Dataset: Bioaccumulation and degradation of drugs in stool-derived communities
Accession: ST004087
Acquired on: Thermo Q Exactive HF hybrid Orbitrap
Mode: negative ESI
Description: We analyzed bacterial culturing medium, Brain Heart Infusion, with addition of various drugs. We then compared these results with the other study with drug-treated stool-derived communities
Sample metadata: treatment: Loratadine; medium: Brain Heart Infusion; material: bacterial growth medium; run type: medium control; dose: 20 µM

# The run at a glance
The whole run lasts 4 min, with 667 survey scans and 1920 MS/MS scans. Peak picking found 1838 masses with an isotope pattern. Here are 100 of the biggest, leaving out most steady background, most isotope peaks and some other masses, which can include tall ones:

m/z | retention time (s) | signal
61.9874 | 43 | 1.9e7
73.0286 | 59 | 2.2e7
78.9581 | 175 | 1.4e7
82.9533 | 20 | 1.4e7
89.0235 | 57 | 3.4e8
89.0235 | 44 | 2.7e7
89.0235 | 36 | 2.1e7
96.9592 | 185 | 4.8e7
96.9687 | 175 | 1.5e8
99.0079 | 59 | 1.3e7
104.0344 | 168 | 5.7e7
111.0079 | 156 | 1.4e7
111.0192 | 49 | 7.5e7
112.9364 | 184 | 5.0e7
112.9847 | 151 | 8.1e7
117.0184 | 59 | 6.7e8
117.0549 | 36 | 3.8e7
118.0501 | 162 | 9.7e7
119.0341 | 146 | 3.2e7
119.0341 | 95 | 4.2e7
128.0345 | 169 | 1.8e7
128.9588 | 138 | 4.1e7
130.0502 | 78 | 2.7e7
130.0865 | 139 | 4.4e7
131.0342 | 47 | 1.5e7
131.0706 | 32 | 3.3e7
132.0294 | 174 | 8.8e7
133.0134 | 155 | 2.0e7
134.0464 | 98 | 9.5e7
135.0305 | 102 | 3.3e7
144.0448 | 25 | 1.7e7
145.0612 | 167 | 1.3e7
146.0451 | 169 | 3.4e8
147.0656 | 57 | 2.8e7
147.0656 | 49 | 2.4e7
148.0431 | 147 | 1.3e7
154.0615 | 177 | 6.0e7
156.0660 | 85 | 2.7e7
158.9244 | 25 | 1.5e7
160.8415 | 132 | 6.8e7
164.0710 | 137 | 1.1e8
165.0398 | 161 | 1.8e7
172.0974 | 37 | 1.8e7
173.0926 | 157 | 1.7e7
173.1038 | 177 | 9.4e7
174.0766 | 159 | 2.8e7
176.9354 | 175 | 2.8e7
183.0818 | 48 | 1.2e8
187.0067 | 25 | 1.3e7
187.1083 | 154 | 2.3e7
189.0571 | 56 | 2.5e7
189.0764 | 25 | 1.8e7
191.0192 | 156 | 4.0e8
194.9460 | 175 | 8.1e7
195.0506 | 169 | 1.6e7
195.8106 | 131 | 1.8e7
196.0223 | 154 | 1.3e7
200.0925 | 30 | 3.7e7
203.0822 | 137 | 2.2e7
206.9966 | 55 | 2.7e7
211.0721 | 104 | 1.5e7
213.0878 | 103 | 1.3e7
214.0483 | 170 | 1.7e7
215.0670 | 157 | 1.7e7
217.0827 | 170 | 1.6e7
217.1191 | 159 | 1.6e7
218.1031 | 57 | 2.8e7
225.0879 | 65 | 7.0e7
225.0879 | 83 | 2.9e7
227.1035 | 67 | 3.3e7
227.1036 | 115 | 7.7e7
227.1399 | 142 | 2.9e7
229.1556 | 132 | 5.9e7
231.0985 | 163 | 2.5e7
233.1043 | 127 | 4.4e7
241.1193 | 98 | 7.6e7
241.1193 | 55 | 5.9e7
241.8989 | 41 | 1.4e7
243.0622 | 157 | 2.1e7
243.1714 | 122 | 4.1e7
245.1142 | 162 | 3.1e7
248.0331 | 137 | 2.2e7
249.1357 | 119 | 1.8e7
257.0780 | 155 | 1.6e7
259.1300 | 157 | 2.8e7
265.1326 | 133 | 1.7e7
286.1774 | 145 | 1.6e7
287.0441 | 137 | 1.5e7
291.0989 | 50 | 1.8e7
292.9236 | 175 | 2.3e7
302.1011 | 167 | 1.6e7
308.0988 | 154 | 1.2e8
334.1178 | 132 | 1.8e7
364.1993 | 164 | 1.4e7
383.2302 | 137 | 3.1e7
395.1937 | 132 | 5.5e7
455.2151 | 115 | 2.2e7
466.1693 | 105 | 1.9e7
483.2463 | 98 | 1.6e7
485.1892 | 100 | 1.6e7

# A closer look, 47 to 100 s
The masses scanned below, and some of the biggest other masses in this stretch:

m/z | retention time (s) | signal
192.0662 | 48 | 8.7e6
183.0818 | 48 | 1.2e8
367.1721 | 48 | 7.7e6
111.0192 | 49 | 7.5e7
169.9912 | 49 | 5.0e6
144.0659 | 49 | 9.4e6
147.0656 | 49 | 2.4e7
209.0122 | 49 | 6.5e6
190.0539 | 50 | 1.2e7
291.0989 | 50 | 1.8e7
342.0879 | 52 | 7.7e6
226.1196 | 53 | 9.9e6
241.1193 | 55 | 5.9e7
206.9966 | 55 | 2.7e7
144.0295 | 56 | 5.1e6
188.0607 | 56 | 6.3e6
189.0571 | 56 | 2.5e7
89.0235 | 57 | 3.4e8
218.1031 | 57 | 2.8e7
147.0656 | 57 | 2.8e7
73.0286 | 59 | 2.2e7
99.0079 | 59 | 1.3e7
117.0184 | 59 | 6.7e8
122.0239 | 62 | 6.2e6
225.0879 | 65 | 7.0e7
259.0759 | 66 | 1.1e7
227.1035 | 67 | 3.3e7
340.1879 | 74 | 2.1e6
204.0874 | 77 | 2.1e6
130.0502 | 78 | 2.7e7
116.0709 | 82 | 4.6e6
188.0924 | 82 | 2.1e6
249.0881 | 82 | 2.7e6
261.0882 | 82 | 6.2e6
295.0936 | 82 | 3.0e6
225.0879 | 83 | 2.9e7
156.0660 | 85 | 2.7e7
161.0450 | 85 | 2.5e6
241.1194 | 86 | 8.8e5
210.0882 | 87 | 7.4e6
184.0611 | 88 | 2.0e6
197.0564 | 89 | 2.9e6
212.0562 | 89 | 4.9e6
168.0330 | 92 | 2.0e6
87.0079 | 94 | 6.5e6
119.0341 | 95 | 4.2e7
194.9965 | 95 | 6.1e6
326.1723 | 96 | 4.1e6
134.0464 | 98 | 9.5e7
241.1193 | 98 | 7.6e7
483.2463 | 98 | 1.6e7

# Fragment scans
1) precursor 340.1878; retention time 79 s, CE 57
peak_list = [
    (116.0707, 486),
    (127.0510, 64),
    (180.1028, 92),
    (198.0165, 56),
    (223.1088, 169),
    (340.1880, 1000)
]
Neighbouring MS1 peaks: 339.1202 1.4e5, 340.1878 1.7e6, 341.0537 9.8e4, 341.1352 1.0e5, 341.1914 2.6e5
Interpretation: Composition C16H26N3O5-; not identified further.
Peaks: m/z 340.1880 C16H26N3O5- (precursor) | m/z 223.1088 C11H15N2O3- | m/z 180.1028 C10H14NO2- | m/z 127.0510 C5H7N2O2- | m/z 116.0707 C5H10NO2-

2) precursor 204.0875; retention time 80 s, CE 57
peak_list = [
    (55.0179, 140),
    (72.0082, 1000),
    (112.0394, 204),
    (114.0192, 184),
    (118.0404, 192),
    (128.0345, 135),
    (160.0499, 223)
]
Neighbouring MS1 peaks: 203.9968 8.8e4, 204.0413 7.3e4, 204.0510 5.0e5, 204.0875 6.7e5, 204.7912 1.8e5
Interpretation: Composition C8H14NO5-; not identified further. Likely class: Carboxylic acids and derivatives.
Peaks: m/z 128.0345 C5H6NO3- (C3H8O2 lost) | m/z 114.0192 C4H4NO3- (C4H10O2 lost) | m/z 112.0394 C5H6NO2- (C3H8O3 lost) | m/z 72.0082 C2H2NO2- | m/z 55.0179 C3H3O-

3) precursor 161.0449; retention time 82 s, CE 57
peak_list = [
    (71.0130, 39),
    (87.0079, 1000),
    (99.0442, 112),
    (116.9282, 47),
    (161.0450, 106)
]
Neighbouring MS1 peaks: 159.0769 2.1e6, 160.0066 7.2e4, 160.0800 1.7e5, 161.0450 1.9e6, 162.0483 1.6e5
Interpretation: Composition C6H9O5-; not identified further.
Peaks: m/z 161.0450 C6H9O5- (precursor) | m/z 99.0442 C5H7O2- (CH2O3 lost) | m/z 87.0079 C3H3O3- (C3H6O2 lost)

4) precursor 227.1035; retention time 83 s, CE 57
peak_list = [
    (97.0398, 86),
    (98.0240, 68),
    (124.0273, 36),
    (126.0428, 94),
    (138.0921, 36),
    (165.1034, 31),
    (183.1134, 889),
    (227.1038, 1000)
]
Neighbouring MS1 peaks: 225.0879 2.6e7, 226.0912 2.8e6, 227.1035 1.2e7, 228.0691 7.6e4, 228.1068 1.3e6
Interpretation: Composition C10H15N2O4-; not identified further. Likely class: Carboxylic acids and derivatives. Possibly formed in the source.
Peaks: m/z 227.1038 C10H15N2O4- (precursor) | m/z 183.1134 C9H15N2O2- (CO2 lost) | m/z 138.0921 C8H12NO- (C2H3NO3 lost) | m/z 98.0240 C4H4NO2- | m/z 97.0398 C4H5N2O-

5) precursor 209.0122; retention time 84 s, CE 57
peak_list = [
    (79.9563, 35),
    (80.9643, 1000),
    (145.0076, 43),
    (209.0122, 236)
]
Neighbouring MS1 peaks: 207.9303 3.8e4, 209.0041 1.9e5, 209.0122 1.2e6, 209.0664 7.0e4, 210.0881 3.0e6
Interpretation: Likely formula C6H10O6S ([M-H]-, ion C6H9O6S-).
Peaks: m/z 209.0122 C6H9O6S- (precursor) | m/z 80.9643 HO3S-

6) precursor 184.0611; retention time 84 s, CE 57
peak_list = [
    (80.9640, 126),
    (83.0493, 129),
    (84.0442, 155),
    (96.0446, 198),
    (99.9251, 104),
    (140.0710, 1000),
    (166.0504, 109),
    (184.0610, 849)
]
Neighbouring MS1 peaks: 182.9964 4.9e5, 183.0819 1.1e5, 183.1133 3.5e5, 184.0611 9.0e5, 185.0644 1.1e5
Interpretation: Likely formula C8H11NO4 ([M-H]-, ion C8H10NO4-).
Peaks: m/z 184.0610 C8H10NO4- (precursor) | m/z 166.0504 C8H8NO3- (H2O lost) | m/z 140.0710 C7H10NO2- (CO2 lost) | m/z 96.0446 C5H6NO- (C3H4O3 lost) | m/z 84.0442 C4H6NO- | m/z 83.0493 C5H7O-

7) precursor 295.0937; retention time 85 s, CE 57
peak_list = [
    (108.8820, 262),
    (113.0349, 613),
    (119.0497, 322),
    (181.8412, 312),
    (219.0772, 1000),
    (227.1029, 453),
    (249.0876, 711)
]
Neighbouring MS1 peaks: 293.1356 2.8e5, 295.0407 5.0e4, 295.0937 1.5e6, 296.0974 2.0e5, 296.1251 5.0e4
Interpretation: Composition C13H15N2O6-; not identified further.
Peaks: m/z 249.0876 C12H13N2O4- (CH2O2 lost) | m/z 219.0772 C11H11N2O3- (C2H4O3 lost) | m/z 119.0497 C8H7O- | m/z 113.0349 C4H5N2O2-

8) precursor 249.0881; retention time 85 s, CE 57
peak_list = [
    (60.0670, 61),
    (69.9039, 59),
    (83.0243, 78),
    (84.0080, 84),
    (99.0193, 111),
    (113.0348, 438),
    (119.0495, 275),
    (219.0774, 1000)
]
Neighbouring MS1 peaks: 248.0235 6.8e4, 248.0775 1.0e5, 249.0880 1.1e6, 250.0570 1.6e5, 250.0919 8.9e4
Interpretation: Appears at about the same time as scan 7, which has this ion among its fragments, so it may be a piece formed before the scan. From this scan alone: Composition C12H13N2O4-; not identified further. Likely class: Carboxylic acids and derivatives.
Peaks: m/z 219.0774 C11H11N2O3- (CH2O lost) | m/z 119.0495 C8H7O- | m/z 113.0348 C4H5N2O2- | m/z 99.0193 C3H3N2O2- | m/z 84.0080 C3H2NO2- | m/z 83.0243 C3H3N2O-

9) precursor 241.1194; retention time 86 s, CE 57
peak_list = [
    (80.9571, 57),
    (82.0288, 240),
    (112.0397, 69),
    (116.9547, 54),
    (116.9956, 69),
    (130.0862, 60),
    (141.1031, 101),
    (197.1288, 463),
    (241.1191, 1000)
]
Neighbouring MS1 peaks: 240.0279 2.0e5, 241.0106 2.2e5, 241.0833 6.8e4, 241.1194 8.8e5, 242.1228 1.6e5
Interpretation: Composition C11H17N2O4-; not identified further. Likely class: Carboxylic acids and derivatives.
Peaks: m/z 241.1191 C11H17N2O4- (precursor) | m/z 197.1288 C10H17N2O2- (CO2 lost) | m/z 141.1031 C7H13N2O- | m/z 130.0862 C6H12NO2- | m/z 112.0397 C5H6NO2- | m/z 82.0288 C4H4NO-

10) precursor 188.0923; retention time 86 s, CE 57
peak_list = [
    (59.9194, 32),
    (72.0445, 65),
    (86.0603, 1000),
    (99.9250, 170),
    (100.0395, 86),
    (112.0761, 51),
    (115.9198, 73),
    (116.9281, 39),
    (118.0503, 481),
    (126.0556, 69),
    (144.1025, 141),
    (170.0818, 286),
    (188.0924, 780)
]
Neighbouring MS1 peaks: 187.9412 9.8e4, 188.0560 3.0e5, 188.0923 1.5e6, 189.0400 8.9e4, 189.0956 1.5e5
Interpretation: Likely formula C8H15NO4 ([M-H]-, ion C8H14NO4-).
Peaks: m/z 188.0924 C8H14NO4- (precursor) | m/z 170.0818 C8H12NO3- (H2O lost) | m/z 144.1025 C7H14NO2- (CO2 lost) | m/z 126.0556 C6H8NO2- (C2H6O2 lost) | m/z 118.0503 C4H8NO3- (C4H6O lost) | m/z 112.0761 C6H10NO- (C2H4O3 lost) | m/z 100.0395 C4H6NO2- (C4H8O2 lost) | m/z 86.0603 C4H8NO- | m/z 72.0445 C3H6NO-
Candidates for C8H15NO4 [M-H]-, with the chance of each: 2 -(Butylamido)-4-hydroxybutanoic acid, CCCC(=O)NC(CCO)C(=O)O (20%) | 4-hydroxy-2-(2-methylpropanoylamino)butanoic acid, CC(C)C(=O)NC(CCO)C(=O)O (in silico) (3%) | something else (77%)

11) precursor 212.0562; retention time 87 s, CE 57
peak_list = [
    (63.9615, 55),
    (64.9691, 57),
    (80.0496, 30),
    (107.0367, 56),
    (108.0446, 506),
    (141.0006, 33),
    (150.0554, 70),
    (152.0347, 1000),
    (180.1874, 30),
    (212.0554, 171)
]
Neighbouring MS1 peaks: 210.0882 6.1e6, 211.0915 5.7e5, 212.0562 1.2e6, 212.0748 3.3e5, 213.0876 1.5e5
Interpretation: Composition C9H10NO5-; not identified further.
Peaks: m/z 212.0554 C9H10NO5- (precursor) | m/z 152.0347 C7H6NO3- (C2H4O2 lost) | m/z 150.0554 C8H8NO2- (CH2O3 lost) | m/z 108.0446 C6H6NO-

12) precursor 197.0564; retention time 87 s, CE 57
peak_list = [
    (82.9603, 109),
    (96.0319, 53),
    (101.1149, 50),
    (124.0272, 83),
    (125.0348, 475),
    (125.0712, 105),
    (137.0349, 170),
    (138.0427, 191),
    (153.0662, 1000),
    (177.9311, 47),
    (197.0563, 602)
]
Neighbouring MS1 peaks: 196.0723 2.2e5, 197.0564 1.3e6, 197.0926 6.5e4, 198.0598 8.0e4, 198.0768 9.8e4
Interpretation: Composition C8H9N2O4-; not identified further.
Peaks: m/z 197.0563 C8H9N2O4- (precursor) | m/z 153.0662 C7H9N2O2- (CO2 lost) | m/z 137.0349 C6H5N2O2- (C2H4O2 lost) | m/z 125.0712 C6H9N2O- (C2O3 lost) | m/z 125.0348 C5H5N2O2- (C3H4O2 lost)

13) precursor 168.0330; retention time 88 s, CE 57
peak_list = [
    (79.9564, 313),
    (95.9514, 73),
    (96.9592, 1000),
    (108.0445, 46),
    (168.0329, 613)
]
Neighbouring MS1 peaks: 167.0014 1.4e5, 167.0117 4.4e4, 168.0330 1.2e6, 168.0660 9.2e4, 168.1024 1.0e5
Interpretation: Likely formula C4H11NO4S ([M-H]-, ion C4H10NO4S-). Likely class: Organic sulfuric acids and derivatives.
Peaks: m/z 168.0329 C4H10NO4S- (precursor) | m/z 96.9592 HO4S- (C4H9N lost)
Candidates for C4H11NO4S [M-H]-, with the chance of each: [2-(dimethylamino)ethoxy]sulfonic acid, CN(C)CCOS(=O)(=O)O (18%) | 2-(ethylamino)ethyl hydrogen sulfate, CCNCCOS(=O)(=O)O (7%) | (2-amino-2-methylpropyl) hydrogen sulfate, CC(C)(N)COS(=O)(=O)O (3%) | something else (72%)

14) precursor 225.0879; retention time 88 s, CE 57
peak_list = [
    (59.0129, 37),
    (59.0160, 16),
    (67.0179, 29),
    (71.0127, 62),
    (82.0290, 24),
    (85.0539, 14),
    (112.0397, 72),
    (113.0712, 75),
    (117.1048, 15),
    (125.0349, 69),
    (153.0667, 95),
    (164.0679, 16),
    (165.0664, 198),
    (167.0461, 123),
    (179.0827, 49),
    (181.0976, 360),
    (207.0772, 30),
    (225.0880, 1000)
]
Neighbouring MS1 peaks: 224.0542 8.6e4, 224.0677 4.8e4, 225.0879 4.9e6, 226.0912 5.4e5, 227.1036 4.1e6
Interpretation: Composition C10H13N2O4-; not identified further. Likely class: Carboxylic acids and derivatives.
Peaks: m/z 225.0880 C10H13N2O4- (precursor) | m/z 207.0772 C10H11N2O3- (H2O lost) | m/z 181.0976 C9H13N2O2- (CO2 lost) | m/z 179.0827 C9H11N2O2- (CH2O2 lost) | m/z 167.0461 C7H7N2O3- (C3H6O lost) | m/z 165.0664 C8H9N2O2- (C2H4O2 lost) | m/z 153.0667 C7H9N2O2- (C3H4O2 lost) | m/z 125.0349 C5H5N2O2- | m/z 113.0712 C5H9N2O- | m/z 112.0397 C5H6NO2- | m/z 82.0290 C4H4NO- | m/z 71.0127 C3H3O2- | m/z 67.0179 C4H3O- | m/z 59.0129 C2H3O2-

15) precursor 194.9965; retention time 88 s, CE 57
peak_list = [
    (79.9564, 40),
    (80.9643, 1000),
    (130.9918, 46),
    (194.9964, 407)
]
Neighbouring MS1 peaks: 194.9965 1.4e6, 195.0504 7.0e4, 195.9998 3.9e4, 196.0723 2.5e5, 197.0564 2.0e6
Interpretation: Likely formula C5H8O6S ([M-H]-, ion C5H7O6S-).
Peaks: m/z 194.9964 C5H7O6S- (precursor) | m/z 80.9643 HO3S-
Candidates for C5H8O6S [M-H]-, with the chance of each: O=C(O)C(=O)CCCS(=O)(=O)O (in silico) (7%) | 2-oxo-4-sulfopentanoic acid, CC(CC(=O)C(=O)O)S(=O)(=O)O (5%) | COC(=O)C(=O)CCS(=O)(=O)O (in silico) (3%) | something else (85%)

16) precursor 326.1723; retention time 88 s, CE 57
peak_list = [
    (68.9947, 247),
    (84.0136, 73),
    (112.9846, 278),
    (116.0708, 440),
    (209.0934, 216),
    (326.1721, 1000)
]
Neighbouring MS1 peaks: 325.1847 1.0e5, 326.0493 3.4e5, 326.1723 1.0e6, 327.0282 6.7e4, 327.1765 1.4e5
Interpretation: Composition C15H24N3O5-; not identified further.
Peaks: m/z 326.1721 C15H24N3O5- (precursor) | m/z 209.0934 C10H13N2O3- | m/z 116.0708 C5H10NO2-

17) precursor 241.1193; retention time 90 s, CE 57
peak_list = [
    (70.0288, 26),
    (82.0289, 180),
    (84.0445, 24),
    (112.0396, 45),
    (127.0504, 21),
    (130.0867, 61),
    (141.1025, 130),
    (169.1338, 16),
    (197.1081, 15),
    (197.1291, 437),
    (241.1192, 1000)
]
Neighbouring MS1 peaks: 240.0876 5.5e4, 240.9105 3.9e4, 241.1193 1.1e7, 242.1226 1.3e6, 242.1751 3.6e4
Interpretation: Composition C11H17N2O4-; not identified further. Likely class: Carboxylic acids and derivatives.
Peaks: m/z 241.1192 C11H17N2O4- (precursor) | m/z 197.1291 C10H17N2O2- (CO2 lost) | m/z 141.1025 C7H13N2O- | m/z 130.0867 C6H12NO2- | m/z 127.0504 C5H7N2O2- | m/z 112.0396 C5H6NO2- | m/z 84.0445 C4H6NO- | m/z 82.0289 C4H4NO- | m/z 70.0288 C3H4NO-

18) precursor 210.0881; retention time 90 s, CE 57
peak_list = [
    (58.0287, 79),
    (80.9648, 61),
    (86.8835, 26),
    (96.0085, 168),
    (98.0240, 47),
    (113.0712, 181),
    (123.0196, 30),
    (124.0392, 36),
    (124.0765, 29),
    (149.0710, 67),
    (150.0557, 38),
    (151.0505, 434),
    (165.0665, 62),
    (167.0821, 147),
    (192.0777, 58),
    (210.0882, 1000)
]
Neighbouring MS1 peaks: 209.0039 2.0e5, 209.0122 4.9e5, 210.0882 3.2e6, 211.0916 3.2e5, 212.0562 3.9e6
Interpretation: Composition C9H12N3O3-; not identified further. Likely class: Carboxylic acids and derivatives.
Peaks: m/z 210.0882 C9H12N3O3- (precursor) | m/z 192.0777 C9H10N3O2- (H2O lost) | m/z 167.0821 C8H11N2O2- (HNCO lost) | m/z 165.0665 C8H9N2O2- (CH3NO lost) | m/z 151.0505 C7H7N2O2- (C2H5NO lost) | m/z 150.0557 C8H8NO2- (CH4N2O lost) | m/z 149.0710 C8H9N2O- (CH3NO2 lost) | m/z 124.0765 C7H10NO- (C2H2N2O2 lost) | m/z 124.0392 C6H6NO2- (C3H6N2O lost) | m/z 123.0196 C5H3N2O2- (C4H9NO lost) | m/z 113.0712 C5H9N2O- (C4H3NO2 lost) | m/z 98.0240 C4H4NO2- | m/z 96.0085 C4H2NO2- | m/z 58.0287 C2H4NO-

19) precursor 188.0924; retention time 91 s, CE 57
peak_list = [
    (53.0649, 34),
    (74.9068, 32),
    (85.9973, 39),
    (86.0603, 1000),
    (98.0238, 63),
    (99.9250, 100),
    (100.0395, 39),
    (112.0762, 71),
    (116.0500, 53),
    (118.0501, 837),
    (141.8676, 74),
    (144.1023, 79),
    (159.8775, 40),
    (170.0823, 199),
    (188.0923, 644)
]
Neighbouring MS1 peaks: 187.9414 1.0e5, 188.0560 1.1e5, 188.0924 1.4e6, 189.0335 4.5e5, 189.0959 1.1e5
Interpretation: Likely formula C8H15NO4 ([M-H]-, ion C8H14NO4-).
Peaks: m/z 188.0923 C8H14NO4- (precursor) | m/z 170.0823 C8H12NO3- (H2O lost) | m/z 144.1023 C7H14NO2- (CO2 lost) | m/z 118.0501 C4H8NO3- (C4H6O lost) | m/z 116.0500 C8H6N- | m/z 112.0762 C6H10NO- (C2H4O3 lost) | m/z 98.0238 C4H4NO2- (C4H10O2 lost) | m/z 86.0603 C4H8NO-
Candidates for C8H15NO4 [M-H]-, with the chance of each: 2 -(Butylamido)-4-hydroxybutanoic acid, CCCC(=O)NC(CCO)C(=O)O (19%) | 4-hydroxy-2-(2-methylpropanoylamino)butanoic acid, CC(C)C(=O)NC(CCO)C(=O)O (in silico) (3%) | something else (78%)

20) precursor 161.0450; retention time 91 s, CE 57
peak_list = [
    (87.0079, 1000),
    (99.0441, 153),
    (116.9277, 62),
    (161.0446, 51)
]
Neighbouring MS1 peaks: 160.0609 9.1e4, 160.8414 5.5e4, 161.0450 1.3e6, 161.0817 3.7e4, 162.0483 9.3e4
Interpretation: Composition C6H9O5-; not identified further.
Peaks: m/z 161.0446 C6H9O5- (precursor) | m/z 99.0441 C5H7O2- (CH2O3 lost) | m/z 87.0079 C3H3O3- (C3H6O2 lost)

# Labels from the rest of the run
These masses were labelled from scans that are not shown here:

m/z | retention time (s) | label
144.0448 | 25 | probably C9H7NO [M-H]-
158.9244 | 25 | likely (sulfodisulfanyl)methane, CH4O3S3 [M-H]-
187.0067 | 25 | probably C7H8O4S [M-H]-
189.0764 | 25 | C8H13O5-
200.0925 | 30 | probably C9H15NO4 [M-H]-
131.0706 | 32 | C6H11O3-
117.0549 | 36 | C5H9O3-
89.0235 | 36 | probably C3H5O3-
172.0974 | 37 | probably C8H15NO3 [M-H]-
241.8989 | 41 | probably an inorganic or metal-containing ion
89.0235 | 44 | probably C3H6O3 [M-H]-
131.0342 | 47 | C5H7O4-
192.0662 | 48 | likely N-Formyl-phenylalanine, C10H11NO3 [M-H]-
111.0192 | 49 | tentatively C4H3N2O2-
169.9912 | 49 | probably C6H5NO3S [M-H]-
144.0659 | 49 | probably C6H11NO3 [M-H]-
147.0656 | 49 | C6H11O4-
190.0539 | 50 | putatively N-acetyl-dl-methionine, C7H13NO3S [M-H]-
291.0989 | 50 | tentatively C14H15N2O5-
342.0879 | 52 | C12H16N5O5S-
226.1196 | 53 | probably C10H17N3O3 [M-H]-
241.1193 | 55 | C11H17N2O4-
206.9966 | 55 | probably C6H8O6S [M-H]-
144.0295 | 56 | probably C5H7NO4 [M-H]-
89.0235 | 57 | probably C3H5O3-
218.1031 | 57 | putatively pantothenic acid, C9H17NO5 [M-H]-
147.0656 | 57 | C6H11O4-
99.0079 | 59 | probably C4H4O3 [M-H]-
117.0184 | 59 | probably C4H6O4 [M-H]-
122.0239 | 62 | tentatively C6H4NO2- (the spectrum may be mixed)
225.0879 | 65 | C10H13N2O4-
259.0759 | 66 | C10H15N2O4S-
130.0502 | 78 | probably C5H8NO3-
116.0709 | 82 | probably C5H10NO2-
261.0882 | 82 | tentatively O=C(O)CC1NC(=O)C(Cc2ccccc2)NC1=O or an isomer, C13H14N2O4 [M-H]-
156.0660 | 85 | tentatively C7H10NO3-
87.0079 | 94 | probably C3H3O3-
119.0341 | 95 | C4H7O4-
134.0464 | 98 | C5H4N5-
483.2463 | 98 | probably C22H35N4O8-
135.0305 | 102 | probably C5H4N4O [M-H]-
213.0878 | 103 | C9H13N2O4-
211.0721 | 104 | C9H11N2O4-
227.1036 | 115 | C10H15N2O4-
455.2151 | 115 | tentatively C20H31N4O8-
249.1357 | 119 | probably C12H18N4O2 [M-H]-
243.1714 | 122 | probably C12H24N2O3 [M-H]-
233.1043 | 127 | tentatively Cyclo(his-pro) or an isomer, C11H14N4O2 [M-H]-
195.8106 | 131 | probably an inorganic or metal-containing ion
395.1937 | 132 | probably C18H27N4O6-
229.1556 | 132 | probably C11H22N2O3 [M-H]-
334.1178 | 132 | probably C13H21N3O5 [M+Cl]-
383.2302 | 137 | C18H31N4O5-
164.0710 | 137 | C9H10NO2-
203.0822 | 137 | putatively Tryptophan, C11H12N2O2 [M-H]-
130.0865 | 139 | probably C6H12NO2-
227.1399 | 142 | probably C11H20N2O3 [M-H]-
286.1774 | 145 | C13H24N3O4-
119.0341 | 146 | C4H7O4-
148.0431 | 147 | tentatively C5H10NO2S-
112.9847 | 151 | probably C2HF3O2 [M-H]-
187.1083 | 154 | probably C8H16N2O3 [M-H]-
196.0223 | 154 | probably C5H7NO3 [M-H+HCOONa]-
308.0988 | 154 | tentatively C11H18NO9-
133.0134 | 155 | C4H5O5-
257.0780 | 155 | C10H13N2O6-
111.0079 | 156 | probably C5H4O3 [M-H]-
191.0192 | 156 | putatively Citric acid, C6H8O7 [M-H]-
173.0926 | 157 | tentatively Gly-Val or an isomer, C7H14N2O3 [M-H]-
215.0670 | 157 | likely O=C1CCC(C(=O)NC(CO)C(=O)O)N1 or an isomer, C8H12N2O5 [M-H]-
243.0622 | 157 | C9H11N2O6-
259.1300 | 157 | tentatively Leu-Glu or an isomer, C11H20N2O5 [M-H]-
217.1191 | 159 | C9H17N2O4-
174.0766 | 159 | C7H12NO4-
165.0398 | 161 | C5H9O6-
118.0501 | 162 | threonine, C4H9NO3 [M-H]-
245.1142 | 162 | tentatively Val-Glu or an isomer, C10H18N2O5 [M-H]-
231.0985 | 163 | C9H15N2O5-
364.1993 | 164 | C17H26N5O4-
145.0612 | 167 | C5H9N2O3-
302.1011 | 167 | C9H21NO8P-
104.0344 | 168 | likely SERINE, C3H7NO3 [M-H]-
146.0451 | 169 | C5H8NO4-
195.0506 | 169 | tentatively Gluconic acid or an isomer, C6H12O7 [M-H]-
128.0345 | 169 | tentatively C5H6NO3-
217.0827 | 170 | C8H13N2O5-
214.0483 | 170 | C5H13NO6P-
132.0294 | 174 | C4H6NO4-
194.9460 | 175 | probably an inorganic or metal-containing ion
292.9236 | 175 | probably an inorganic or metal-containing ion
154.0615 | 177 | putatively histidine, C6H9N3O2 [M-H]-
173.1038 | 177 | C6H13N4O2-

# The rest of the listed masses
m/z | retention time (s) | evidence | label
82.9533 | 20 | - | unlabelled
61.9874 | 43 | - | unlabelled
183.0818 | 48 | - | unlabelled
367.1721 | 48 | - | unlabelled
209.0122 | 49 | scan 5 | probably C6H10O6S [M-H]-
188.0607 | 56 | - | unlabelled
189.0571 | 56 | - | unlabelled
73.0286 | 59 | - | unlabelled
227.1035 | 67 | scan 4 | C10H15N2O4-
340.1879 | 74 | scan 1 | C16H26N3O5-
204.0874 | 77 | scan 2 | C8H14NO5-
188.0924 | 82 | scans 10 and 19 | probably C8H15NO4 [M-H]-
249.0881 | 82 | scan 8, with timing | C12H13N2O4-, probably an in-source fragment of the molecule that gives 295.0936 (C13H15N2O6-)
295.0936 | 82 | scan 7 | C13H15N2O6-
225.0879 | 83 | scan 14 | C10H13N2O4-
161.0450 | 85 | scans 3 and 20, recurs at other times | C6H9O5- (perhaps background, or a peak's tail)
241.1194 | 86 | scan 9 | C11H17N2O4-
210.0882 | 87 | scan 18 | C9H12N3O3-
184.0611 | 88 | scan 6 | probably C8H11NO4 [M-H]-
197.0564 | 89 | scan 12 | C8H9N2O4-
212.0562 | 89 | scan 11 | C9H10NO5-
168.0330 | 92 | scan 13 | probably C4H11NO4S [M-H]-
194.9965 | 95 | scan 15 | probably C5H8O6S [M-H]-
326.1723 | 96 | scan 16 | C15H24N3O5-
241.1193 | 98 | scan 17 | C11H17N2O4-
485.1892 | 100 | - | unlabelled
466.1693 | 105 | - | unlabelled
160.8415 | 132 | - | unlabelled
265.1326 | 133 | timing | probably [M+Cl]- of the molecule that gives 229.1556 (C11H22N2O3)
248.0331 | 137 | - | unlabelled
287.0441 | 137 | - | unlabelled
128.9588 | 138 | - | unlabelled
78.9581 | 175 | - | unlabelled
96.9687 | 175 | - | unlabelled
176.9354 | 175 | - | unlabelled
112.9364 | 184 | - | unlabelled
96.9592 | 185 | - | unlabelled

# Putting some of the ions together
- At 132 s, 2 masses probably come from one molecule, C11H22N2O3: 229.1556 [M-H]- and 265.1326 [M+Cl]-.